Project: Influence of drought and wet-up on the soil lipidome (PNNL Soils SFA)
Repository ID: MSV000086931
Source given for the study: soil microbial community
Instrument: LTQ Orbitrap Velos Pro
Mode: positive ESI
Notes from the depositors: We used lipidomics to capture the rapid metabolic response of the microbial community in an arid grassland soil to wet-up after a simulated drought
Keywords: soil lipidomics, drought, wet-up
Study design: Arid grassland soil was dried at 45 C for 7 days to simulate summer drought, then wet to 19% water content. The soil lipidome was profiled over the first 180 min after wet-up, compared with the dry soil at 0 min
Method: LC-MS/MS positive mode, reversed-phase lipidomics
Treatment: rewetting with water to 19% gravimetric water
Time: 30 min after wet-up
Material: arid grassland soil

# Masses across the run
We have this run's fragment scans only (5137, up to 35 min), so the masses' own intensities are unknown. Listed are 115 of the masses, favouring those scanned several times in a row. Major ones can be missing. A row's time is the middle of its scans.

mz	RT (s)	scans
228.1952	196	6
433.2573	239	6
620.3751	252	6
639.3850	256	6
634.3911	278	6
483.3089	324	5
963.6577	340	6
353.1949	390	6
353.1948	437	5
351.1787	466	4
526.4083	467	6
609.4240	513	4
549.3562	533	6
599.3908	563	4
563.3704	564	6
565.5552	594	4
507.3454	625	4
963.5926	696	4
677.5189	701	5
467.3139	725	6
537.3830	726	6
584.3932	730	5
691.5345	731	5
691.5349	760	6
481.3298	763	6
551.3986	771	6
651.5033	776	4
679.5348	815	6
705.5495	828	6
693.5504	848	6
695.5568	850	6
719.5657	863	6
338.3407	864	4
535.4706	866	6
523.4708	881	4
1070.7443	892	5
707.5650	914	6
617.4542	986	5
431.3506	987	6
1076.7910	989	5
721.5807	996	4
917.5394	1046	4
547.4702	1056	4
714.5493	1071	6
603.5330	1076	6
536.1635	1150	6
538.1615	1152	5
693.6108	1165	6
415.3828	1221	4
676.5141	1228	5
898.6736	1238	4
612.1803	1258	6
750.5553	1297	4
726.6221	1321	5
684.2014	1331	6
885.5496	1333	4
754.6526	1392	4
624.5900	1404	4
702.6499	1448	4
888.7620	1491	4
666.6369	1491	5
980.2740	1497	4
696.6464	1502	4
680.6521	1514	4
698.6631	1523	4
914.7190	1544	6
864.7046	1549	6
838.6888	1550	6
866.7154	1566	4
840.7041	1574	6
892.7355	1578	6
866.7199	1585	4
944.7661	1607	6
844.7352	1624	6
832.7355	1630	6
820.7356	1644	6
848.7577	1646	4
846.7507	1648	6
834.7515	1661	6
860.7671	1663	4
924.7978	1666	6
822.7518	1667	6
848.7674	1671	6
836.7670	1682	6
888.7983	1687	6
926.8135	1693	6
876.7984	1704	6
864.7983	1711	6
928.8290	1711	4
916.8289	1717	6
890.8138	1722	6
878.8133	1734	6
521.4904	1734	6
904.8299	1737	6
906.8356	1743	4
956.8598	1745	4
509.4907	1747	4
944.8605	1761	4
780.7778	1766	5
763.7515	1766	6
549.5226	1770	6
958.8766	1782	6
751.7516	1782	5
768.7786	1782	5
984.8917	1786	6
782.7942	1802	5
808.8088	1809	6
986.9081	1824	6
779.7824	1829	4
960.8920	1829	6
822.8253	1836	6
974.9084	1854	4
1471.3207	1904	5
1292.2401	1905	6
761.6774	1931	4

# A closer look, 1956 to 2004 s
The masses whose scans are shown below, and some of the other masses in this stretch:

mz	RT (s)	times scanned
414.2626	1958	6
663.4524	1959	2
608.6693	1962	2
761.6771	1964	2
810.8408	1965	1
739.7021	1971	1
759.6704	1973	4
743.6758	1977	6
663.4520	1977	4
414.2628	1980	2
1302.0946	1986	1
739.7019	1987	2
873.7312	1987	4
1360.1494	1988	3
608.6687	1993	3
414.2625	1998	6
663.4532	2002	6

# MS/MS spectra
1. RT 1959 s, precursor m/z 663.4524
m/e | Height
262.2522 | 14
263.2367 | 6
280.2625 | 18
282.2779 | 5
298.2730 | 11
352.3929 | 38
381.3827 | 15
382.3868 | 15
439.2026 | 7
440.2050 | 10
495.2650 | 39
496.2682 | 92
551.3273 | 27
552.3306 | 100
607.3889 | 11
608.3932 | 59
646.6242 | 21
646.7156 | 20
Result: Composition C42H64O4P+; not identified further. Much of the strong signal is not assigned to this ion.

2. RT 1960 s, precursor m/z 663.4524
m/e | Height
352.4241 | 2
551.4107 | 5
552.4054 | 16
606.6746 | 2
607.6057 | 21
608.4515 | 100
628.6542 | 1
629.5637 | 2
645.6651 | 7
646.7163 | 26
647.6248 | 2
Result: Composition C42H64O4P+; not identified further. This scan alone may not settle the call. Much of the strong signal is not assigned to this ion.

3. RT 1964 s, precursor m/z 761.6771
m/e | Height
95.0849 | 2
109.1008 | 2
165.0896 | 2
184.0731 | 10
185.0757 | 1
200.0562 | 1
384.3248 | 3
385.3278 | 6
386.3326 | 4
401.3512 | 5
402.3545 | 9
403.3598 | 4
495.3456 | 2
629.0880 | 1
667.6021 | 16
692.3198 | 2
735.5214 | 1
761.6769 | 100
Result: By mass alone: 109.1008 C8H13+, 95.0849 C7H11+.

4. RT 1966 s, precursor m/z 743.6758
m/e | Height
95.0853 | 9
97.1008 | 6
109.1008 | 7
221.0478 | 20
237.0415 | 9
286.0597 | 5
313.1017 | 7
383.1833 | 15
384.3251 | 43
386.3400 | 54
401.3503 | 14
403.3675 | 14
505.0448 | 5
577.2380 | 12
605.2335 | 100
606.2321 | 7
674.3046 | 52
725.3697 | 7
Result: By mass alone: 109.1008 C8H13+, 97.1008 C7H13+, 95.0853 C7H11+.

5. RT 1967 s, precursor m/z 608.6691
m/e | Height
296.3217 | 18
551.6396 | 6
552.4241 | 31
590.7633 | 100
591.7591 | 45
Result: Reads as inorganic or metal-containing ion. This scan alone may not settle the call. Confidence 0.78.

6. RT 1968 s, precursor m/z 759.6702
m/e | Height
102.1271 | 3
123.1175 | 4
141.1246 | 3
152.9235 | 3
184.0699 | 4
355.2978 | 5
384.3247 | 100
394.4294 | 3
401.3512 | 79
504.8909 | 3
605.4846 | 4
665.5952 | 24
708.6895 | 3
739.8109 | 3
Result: Formula candidates: C44H92N2O5P+, score 0.21; C51H87N2O2+, score 0.10.

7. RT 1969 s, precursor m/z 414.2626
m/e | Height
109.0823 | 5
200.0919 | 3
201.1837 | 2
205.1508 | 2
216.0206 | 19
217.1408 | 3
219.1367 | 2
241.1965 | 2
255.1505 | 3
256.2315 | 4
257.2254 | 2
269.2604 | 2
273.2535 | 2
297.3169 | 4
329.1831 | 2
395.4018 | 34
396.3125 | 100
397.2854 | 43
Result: Composition C25H36NO4+; not identified further. This scan alone may not settle the call. Much of the strong signal is not assigned to this ion.

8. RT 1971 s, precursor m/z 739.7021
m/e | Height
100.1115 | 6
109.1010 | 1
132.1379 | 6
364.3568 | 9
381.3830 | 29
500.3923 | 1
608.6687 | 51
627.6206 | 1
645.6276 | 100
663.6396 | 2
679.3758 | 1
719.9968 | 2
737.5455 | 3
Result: Formula candidates: C49H91N2O2+, score 0.53. Assuming C49H91N2O2+: fragment formulas: 645.6276 C42H81N2O2+, 608.6687 C41H86NO+, 381.3830 C24H49N2O+, 364.3568 C24H46NO+, 132.1379 C7H18NO+, 100.1115 C6H14N+.

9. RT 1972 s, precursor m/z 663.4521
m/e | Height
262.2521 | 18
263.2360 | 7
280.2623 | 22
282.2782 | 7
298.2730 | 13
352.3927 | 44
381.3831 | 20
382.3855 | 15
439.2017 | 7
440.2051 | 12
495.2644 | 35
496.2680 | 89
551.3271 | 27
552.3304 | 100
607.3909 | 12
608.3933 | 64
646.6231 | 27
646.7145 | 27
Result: Composition C42H64O4P+; not identified further. Much of the strong signal is not assigned to this ion.

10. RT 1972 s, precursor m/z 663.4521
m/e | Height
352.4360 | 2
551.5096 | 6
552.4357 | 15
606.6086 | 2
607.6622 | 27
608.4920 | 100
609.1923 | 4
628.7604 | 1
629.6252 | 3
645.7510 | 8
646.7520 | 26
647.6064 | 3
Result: Composition C42H64O4P+; not identified further. This scan alone may not settle the call. Much of the strong signal is not assigned to this ion.

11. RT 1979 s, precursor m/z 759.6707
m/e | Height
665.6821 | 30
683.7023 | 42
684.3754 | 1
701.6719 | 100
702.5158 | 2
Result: Formula candidates: C44H92N2O5P+, score 0.10.

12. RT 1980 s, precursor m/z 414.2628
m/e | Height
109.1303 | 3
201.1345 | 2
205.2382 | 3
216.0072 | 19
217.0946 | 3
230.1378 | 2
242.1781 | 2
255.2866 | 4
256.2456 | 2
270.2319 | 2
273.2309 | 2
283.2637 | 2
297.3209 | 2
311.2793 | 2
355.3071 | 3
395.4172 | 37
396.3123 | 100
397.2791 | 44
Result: Composition C25H36NO4+; not identified further. This scan alone may not settle the call. Much of the strong signal is not assigned to this ion.

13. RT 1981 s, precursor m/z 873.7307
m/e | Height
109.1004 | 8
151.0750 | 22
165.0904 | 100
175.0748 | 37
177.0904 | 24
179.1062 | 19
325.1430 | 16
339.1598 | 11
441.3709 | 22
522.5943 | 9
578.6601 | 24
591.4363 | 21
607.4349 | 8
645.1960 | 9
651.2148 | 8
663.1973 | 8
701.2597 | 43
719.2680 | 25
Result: By mass alone: 109.1004 C8H13+.

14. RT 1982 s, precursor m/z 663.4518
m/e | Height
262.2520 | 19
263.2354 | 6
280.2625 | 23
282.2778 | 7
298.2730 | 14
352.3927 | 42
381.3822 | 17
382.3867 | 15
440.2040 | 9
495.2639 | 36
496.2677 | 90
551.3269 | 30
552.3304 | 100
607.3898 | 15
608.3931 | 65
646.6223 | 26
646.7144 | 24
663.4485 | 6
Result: Composition C42H64O4P+; not identified further. Much of the strong signal is not assigned to this ion.

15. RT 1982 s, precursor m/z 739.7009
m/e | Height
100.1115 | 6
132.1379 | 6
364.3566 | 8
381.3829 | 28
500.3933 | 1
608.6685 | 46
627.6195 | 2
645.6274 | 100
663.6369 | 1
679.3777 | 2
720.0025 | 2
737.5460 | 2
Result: By mass alone: 132.1379 C7H18NO+, 100.1115 C6H14N+. Formula candidates: C49H91N2O2+, score 0.43; C44H91N4O4+, score 0.10.

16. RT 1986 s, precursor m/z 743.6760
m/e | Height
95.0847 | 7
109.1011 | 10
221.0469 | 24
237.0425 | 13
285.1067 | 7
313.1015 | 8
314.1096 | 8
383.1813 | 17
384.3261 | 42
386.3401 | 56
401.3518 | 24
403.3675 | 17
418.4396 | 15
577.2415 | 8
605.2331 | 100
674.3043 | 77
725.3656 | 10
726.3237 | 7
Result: Ion formula probably C49H88N2NaO+. This scan alone may not settle the call.

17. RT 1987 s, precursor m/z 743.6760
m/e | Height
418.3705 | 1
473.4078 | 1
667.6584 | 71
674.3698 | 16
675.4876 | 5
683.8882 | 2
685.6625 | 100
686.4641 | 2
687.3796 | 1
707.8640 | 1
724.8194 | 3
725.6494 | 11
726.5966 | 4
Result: Ion formula probably C49H88N2NaO+. This scan alone may not settle the call. Confidence 0.90.

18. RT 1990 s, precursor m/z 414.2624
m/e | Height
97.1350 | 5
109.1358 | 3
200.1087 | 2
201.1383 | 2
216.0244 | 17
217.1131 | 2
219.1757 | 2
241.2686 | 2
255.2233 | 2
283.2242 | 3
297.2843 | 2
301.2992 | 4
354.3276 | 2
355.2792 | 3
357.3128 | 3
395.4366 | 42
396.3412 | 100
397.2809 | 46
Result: Composition C25H36NO4+; not identified further. This scan alone may not settle the call. Much of the strong signal is not assigned to this ion.

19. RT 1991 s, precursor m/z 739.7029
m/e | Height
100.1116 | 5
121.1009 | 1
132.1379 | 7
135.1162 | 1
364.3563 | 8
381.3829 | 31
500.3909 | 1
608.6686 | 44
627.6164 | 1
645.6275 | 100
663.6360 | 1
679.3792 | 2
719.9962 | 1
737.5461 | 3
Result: Formula candidates: C49H91N2O2+, score 0.73. Assuming C49H91N2O2+: fragment formulas: 645.6275 C42H81N2O2+, 608.6686 C41H86NO+, 381.3829 C24H49N2O+, 364.3563 C24H46NO+, 132.1379 C7H18NO+, 100.1116 C6H14N+.

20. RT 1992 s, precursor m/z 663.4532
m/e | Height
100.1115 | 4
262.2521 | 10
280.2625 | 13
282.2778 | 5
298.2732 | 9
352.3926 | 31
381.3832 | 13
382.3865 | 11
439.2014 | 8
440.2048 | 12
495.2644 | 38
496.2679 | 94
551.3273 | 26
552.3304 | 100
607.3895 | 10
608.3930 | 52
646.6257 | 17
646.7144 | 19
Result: Composition C42H64O4P+; not identified further. Much of the strong signal is not assigned to this ion.

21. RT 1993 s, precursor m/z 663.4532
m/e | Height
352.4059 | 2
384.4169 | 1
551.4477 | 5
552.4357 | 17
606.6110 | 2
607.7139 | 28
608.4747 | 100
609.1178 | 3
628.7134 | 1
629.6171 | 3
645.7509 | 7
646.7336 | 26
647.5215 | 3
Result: Composition C42H64O4P+; not identified further. This scan alone may not settle the call.

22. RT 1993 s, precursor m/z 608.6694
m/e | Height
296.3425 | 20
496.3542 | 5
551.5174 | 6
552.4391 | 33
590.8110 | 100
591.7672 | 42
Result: Reads as inorganic or metal-containing ion. This scan alone may not settle the call. Confidence 0.78.

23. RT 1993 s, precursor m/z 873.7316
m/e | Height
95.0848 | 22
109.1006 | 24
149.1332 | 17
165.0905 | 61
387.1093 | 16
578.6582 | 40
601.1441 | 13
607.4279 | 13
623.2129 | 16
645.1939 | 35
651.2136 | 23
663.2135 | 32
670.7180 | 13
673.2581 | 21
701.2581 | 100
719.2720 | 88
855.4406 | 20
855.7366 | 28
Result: By mass alone: 109.1006 C8H13+, 95.0848 C7H11+.

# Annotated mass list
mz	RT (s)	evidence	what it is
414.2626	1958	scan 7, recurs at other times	probably C25H36NO4+ (the spectrum may be mixed) (perhaps background, or a peak's tail)
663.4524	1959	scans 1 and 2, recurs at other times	probably C42H64O4P+ (the spectrum may be mixed) (perhaps background, or a peak's tail)
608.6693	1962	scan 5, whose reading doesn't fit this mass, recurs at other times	unassigned (perhaps background, or a peak's tail)
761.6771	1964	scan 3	unassigned
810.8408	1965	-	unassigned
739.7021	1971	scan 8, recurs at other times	unassigned (perhaps background, or a peak's tail)
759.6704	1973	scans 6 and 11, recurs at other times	unassigned (perhaps background, or a peak's tail)
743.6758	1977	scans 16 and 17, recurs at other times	tentatively C49H88N2NaO+ (perhaps background, or a peak's tail)
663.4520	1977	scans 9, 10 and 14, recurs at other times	probably C42H64O4P+ (the spectrum may be mixed) (perhaps background, or a peak's tail)
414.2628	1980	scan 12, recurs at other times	probably C25H36NO4+ (the spectrum may be mixed) (perhaps background, or a peak's tail)
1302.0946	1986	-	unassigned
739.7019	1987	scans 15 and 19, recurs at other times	unassigned (perhaps background, or a peak's tail)
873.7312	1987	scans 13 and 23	unassigned
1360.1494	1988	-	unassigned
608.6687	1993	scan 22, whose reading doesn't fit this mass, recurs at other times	unassigned (perhaps background, or a peak's tail)
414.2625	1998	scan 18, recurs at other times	probably C25H36NO4+ (the spectrum may be mixed) (perhaps background, or a peak's tail)
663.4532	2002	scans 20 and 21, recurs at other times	probably C42H64O4P+ (the spectrum may be mixed) (perhaps background, or a peak's tail)